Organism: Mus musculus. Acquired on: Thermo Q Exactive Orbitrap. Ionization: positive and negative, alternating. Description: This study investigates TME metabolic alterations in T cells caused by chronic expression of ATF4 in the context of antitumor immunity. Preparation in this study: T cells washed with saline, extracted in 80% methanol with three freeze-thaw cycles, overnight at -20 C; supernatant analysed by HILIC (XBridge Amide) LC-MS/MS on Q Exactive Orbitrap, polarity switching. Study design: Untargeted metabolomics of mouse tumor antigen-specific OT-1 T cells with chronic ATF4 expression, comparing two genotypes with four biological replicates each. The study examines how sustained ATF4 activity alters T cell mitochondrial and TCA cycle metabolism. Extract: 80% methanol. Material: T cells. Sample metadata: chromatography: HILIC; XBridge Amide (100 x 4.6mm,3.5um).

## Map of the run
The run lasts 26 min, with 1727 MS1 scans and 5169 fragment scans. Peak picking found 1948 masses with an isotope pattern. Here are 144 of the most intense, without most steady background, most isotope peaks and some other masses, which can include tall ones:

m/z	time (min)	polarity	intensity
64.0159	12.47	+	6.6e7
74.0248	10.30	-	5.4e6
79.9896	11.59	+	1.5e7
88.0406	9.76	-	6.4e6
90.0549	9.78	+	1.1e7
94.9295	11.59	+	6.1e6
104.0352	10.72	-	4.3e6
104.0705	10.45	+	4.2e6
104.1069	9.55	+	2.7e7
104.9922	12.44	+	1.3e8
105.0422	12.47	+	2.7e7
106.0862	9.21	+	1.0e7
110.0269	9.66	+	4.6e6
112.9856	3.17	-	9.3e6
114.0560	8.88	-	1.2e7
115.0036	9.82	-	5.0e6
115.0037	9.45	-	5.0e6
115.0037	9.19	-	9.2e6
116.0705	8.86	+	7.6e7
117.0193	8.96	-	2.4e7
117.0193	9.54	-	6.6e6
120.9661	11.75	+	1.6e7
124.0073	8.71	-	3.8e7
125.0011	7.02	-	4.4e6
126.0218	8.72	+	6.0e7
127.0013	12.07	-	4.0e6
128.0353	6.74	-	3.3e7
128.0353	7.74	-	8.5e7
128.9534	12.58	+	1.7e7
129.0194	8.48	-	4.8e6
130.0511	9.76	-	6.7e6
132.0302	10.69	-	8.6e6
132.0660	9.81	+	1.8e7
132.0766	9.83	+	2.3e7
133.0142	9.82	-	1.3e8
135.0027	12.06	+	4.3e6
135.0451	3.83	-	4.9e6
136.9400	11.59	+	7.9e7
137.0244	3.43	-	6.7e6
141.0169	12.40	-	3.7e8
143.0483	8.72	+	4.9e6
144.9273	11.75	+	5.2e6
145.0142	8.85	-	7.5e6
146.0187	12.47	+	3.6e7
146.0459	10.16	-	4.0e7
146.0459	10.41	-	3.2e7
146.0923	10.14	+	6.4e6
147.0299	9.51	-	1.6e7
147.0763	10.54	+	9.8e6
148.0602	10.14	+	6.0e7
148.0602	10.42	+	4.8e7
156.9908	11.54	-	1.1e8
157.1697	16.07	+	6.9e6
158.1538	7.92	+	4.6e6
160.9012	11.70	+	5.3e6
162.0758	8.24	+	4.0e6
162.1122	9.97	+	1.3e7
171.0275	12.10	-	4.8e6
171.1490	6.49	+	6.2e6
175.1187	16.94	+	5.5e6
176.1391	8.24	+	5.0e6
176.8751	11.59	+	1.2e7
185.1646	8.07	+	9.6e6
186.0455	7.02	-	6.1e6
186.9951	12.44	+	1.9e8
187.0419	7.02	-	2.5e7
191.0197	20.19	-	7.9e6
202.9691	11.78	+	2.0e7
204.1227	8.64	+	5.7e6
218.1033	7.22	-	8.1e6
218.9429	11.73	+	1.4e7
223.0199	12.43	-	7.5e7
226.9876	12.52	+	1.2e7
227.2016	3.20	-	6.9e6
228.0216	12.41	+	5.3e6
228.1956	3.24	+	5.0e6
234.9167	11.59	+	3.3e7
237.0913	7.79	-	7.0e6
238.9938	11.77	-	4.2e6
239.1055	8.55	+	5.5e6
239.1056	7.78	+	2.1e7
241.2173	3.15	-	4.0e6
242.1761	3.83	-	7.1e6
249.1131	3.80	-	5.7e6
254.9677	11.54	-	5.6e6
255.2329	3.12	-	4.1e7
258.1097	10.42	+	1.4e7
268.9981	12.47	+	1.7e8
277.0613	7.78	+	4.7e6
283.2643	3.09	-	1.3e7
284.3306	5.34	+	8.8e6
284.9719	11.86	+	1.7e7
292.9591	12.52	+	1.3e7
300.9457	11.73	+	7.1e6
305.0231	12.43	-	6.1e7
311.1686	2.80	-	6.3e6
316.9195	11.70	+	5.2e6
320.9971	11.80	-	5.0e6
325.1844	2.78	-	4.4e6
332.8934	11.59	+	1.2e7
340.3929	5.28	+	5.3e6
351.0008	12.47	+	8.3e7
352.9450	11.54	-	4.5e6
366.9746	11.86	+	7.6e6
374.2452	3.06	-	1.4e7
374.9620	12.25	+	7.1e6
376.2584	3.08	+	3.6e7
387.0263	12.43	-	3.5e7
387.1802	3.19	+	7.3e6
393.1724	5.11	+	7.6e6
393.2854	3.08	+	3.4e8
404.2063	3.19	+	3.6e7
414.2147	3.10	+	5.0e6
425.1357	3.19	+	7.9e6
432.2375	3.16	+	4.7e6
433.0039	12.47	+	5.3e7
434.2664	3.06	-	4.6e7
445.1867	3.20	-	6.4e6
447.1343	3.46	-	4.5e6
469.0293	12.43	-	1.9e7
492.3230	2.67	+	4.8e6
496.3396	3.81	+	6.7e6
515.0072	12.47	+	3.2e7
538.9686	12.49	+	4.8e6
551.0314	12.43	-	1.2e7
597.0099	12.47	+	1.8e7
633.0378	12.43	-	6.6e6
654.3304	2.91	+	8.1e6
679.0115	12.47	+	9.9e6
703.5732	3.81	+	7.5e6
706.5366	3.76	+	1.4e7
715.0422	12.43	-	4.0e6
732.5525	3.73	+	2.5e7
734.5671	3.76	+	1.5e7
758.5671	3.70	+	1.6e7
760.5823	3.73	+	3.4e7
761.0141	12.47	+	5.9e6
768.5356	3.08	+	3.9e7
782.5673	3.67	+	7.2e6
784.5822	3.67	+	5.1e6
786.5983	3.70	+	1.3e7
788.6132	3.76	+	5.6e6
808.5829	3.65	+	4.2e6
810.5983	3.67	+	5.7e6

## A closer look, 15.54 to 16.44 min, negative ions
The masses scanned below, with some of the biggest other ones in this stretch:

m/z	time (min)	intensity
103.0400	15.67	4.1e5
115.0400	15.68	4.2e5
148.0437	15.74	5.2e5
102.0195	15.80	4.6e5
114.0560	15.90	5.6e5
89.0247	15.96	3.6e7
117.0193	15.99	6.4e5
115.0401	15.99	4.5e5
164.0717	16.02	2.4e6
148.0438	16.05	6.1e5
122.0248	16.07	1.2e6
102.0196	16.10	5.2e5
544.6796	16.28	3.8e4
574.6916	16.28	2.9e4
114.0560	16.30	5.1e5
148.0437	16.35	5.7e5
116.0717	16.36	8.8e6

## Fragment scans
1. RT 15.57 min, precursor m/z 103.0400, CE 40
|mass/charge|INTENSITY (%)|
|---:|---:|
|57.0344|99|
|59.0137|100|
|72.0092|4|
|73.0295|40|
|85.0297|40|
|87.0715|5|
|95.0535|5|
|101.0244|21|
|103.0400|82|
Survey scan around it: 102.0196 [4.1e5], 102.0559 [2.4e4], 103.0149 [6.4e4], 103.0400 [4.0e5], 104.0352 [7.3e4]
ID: Ion formula C4H7O3-; adduct and structure open. Confidence 1.00.
Peak formulas, by exact mass: 103.0400: C4H7O3- (precursor); 85.0297: C4H5O2-; 73.0295: C3H5O2-; 59.0137: C2H3O2-; 57.0344: C3H5O-

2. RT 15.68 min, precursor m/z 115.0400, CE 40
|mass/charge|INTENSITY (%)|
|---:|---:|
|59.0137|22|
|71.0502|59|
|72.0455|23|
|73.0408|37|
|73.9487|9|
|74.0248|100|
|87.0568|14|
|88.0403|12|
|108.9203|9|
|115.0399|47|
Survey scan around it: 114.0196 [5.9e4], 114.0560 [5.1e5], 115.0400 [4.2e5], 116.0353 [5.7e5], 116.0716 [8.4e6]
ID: C5H7O3-; most likely C5H8O3 as [M-H]-. No structure assigned. Some main peaks are unassigned, so the spectrum may be mixed.

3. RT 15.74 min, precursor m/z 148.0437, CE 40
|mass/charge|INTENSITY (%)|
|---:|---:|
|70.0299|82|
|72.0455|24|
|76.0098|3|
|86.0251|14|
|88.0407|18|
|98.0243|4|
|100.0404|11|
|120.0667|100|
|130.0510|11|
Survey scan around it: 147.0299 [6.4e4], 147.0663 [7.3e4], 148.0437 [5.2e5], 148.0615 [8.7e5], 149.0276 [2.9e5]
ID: Ion formula C5H10NO2S-; adduct and structure open. Confidence 0.94. Class: Carboxylic acids and derivatives. The spectrum may be mixed.
Peak formulas, by exact mass: 100.0404: C4H6NO2-; 98.0243: C4H4NO2-; 88.0407: C3H6NO2-; 86.0251: C3H4NO2-; 72.0455: C3H6NO-; 70.0299: C3H4NO-

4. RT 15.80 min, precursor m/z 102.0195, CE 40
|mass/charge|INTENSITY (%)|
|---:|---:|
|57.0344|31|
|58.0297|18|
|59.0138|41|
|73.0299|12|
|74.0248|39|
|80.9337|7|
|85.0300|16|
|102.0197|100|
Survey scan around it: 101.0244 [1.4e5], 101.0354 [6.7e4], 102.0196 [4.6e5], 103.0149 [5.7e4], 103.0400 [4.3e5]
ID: [M-H]- of C3H5NO3; best candidate, uncertain: N-formylglycine, O=CNCC(=O)O. Confidence 0.70. Class: Carboxylic acids and derivatives.
Peak formulas, by exact mass: 102.0197: C3H4NO3- (precursor); 74.0248: C2H4NO2-; 59.0138: C2H3O2-; 58.0297: C2H4NO-
Possible structures for C3H5NO3 [M-H]- (probability): N-formylglycine, O=CNCC(=O)O (0.70); other (0.30)

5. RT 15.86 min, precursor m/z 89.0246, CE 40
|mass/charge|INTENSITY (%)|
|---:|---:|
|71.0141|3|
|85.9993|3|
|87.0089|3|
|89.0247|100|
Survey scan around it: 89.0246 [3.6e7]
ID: C3H5O3-; most likely C3H6O3 as [M-H]-. No structure assigned.

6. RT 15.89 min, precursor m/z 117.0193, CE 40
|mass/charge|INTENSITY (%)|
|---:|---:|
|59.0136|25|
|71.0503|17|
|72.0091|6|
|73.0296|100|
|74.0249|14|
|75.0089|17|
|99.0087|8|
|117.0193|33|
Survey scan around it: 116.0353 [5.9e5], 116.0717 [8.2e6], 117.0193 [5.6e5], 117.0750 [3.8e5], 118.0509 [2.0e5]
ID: [M-H]- of C4H6O4; best candidate, uncertain: Succinic acid, O=C(O)CCC(=O)O. Confidence 0.56. The spectrum may be mixed.
Peak formulas, by exact mass: 117.0193: C4H5O4- (precursor); 99.0087: C4H3O3-; 75.0089: C2H3O3-; 73.0296: C3H5O2-; 59.0136: C2H3O2-
Possible structures for C4H6O4 [M-H]- (probability): Succinic acid, O=C(O)CCC(=O)O (0.56); other (0.44)

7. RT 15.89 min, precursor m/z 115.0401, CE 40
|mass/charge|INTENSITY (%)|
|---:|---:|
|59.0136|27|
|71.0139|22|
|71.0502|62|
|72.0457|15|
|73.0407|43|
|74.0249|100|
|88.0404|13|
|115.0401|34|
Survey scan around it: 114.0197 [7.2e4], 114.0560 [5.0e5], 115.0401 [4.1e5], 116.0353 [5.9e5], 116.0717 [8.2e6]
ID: C5H7O3-; most likely C5H8O3 as [M-H]-. No structure assigned.

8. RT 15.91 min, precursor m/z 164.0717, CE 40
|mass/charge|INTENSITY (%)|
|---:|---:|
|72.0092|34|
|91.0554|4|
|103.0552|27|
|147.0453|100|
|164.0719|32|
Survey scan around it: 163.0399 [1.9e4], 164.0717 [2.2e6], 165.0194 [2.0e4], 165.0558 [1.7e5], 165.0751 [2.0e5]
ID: [M-H]- of C9H11NO2, probably Phenylalanine, NC(Cc1ccccc1)C(=O)O. Confidence 0.74.
Peak formulas, by exact mass: 164.0719: C9H10NO2- (precursor); 147.0453: C9H7O2-; 103.0552: C8H7-; 91.0554: C7H7- (*Cc1ccccc1); 72.0092: C2H2NO2-
Possible structures for C9H11NO2 [M-H]- (probability): Phenylalanine, NC(Cc1ccccc1)C(=O)O (0.74); other (0.26)

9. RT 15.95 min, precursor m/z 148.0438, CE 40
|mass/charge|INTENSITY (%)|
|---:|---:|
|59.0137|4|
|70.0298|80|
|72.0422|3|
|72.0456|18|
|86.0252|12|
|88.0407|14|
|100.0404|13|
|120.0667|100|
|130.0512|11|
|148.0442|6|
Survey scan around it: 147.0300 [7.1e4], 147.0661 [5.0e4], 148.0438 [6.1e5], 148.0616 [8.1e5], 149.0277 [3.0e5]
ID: Ion formula C5H10NO2S-; adduct and structure open. Confidence 0.94. The spectrum may be mixed.
Peak formulas, by exact mass: 148.0442: C5H10NO2S- (precursor); 100.0404: C4H6NO2-; 88.0407: C3H6NO2-; 86.0252: C3H4NO2-; 72.0456: C3H6NO-; 70.0298: C3H4NO-

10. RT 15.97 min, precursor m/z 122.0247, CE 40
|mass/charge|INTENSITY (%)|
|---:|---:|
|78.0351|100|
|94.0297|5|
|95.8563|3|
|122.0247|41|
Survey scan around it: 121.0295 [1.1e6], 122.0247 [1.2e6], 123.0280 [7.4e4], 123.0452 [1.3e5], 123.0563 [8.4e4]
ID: C6H4NO2-; most likely C6H5NO2 as [M-H]-. No structure assigned. Confidence 0.89.
Peak formulas, by exact mass: 122.0247: C6H4NO2- (precursor); 94.0297: C5H4NO-; 78.0351: C5H4N-
Possible structures for C6H5NO2 [M-H]- (probability): nicotinic acid, O=C(O)c1cccnc1 (0.36); Isonicotinic acid, O=C(O)c1ccncc1 (0.04); other (0.60)

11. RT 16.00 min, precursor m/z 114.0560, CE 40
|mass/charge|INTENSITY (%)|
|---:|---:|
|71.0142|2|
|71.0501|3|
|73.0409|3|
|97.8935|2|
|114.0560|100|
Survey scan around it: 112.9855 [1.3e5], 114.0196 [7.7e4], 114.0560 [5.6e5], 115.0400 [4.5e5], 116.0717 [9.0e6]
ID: C5H8NO2-; most likely C5H9NO2 as [M-H]-. No structure assigned. Confidence 0.77.
Peak formulas, by exact mass: 114.0560: C5H8NO2- (precursor); 71.0501: C4H7O-; 71.0142: C3H3O2-

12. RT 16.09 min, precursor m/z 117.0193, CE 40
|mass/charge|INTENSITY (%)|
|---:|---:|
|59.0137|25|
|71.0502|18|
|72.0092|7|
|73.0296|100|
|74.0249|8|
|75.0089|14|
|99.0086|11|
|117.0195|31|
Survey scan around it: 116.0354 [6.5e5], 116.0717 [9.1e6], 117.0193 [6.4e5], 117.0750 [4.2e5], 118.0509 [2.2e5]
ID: [M-H]- of C4H6O4; best candidate, uncertain: Succinic acid, O=C(O)CCC(=O)O. Confidence 0.56. The spectrum may be mixed.
Peak formulas, by exact mass: 117.0195: C4H5O4- (precursor); 99.0086: C4H3O3-; 75.0089: C2H3O3-; 73.0296: C3H5O2-; 59.0137: C2H3O2-
Possible structures for C4H6O4 [M-H]- (probability): Succinic acid, O=C(O)CCC(=O)O (0.56); other (0.44)

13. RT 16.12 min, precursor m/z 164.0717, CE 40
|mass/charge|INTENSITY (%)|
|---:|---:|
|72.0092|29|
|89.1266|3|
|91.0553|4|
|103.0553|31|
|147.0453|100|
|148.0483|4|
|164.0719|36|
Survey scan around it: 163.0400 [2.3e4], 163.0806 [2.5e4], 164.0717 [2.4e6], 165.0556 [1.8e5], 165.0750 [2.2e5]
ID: [M-H]- of C9H11NO2, probably Phenylalanine, NC(Cc1ccccc1)C(=O)O. Confidence 0.74.
Peak formulas, by exact mass: 164.0719: C9H10NO2- (precursor); 147.0453: C9H7O2-; 103.0553: C8H7-; 72.0092: C2H2NO2-
Possible structures for C9H11NO2 [M-H]- (probability): Phenylalanine, NC(Cc1ccccc1)C(=O)O (0.74); other (0.26)

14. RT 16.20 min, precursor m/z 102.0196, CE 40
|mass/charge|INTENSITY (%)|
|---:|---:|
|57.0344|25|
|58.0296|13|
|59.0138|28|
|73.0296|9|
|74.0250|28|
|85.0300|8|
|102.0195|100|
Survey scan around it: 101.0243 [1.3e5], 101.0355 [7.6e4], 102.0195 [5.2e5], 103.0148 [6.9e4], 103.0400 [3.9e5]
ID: [M-H]- of C3H5NO3; best candidate, uncertain: N-formylglycine, O=CNCC(=O)O. Confidence 0.70. Class: Carboxylic acids and derivatives.
Peak formulas, by exact mass: 102.0195: C3H4NO3- (precursor); 74.0250: C2H4NO2-; 59.0138: C2H3O2-; 58.0296: C2H4NO-
Possible structures for C3H5NO3 [M-H]- (probability): N-formylglycine, O=CNCC(=O)O (0.70); other (0.30)

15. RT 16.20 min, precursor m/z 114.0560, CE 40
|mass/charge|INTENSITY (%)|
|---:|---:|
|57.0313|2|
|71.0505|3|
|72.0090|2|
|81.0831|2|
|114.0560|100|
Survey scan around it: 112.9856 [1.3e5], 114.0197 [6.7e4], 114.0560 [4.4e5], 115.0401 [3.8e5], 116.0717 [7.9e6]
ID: C5H8NO2-; most likely C5H9NO2 as [M-H]-. No structure assigned. Confidence 0.74.
Peak formulas, by exact mass: 114.0560: C5H8NO2- (precursor); 72.0090: C2H2NO2-; 71.0505: C4H7O-

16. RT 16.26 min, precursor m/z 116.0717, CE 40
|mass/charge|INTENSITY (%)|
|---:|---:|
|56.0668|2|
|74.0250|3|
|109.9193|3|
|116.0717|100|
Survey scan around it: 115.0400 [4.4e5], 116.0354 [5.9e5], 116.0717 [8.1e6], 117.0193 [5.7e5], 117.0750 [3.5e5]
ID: Ion formula probably C5H10NO2-.

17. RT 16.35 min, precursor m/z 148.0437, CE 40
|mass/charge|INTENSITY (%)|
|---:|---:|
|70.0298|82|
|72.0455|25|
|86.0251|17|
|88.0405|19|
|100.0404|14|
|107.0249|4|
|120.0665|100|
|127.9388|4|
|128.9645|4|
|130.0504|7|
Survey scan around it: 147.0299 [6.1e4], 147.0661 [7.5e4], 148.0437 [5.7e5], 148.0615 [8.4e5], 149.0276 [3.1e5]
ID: Ion formula C5H10NO2S-; adduct and structure open. Confidence 0.94. The spectrum may be mixed.
Peak formulas, by exact mass: 100.0404: C4H6NO2-; 88.0405: C3H6NO2-; 86.0251: C3H4NO2-; 72.0455: C3H6NO-; 70.0298: C3H4NO-

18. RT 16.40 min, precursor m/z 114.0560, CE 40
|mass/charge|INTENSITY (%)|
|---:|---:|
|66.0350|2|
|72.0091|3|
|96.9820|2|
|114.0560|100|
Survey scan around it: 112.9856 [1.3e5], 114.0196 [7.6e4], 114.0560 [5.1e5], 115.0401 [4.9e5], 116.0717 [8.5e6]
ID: C5H8NO2-; most likely C5H9NO2 as [M-H]-. No structure assigned. Confidence 0.78.
Peak formulas, by exact mass: 114.0560: C5H8NO2- (precursor); 72.0091: C2H2NO2-; 66.0350: C4H4N-
Possible structures for C5H9NO2 [M-H]- (probability): norcoronamic acid, CC1CC1(N)C(=O)O (0.07); 3-ethyl-1-hydroxyazetidin-2-one, CCC1CN(O)C1=O (0.03); other (0.90)

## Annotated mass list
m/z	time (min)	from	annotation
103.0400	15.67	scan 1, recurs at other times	C4H7O3- (perhaps background, or a peak's tail)
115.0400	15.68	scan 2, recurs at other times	probably C5H8O3 [M-H]- (the spectrum may be mixed) (perhaps background, or a peak's tail)
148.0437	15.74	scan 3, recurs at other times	C5H10NO2S- (the spectrum may be mixed) (perhaps background, or a peak's tail)
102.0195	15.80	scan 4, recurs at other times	tentatively N-formylglycine, C3H5NO3 [M-H]- (perhaps background, or a peak's tail)
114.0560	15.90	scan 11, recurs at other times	probably C5H9NO2 [M-H]- (perhaps background, or a peak's tail)
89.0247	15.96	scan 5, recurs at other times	probably C3H6O3 [M-H]- (perhaps background, or a peak's tail)
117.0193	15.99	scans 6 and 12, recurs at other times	tentatively Succinic acid, C4H6O4 [M-H]- (the spectrum may be mixed) (perhaps background, or a peak's tail)
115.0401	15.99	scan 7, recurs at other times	probably C5H8O3 [M-H]- (perhaps background, or a peak's tail)
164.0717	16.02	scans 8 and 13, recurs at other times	likely Phenylalanine, C9H11NO2 [M-H]- (perhaps background, or a peak's tail)
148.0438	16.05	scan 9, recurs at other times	C5H10NO2S- (the spectrum may be mixed) (perhaps background, or a peak's tail)
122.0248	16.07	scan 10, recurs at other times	probably C6H5NO2 [M-H]- (perhaps background, or a peak's tail)
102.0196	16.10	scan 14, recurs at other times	tentatively N-formylglycine, C3H5NO3 [M-H]- (perhaps background, or a peak's tail)
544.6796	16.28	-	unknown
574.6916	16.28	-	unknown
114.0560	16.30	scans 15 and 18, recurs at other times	probably C5H9NO2 [M-H]- (perhaps background, or a peak's tail)
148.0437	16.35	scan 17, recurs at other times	C5H10NO2S- (the spectrum may be mixed) (perhaps background, or a peak's tail)
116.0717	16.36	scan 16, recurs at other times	tentatively C5H10NO2- (perhaps background, or a peak's tail)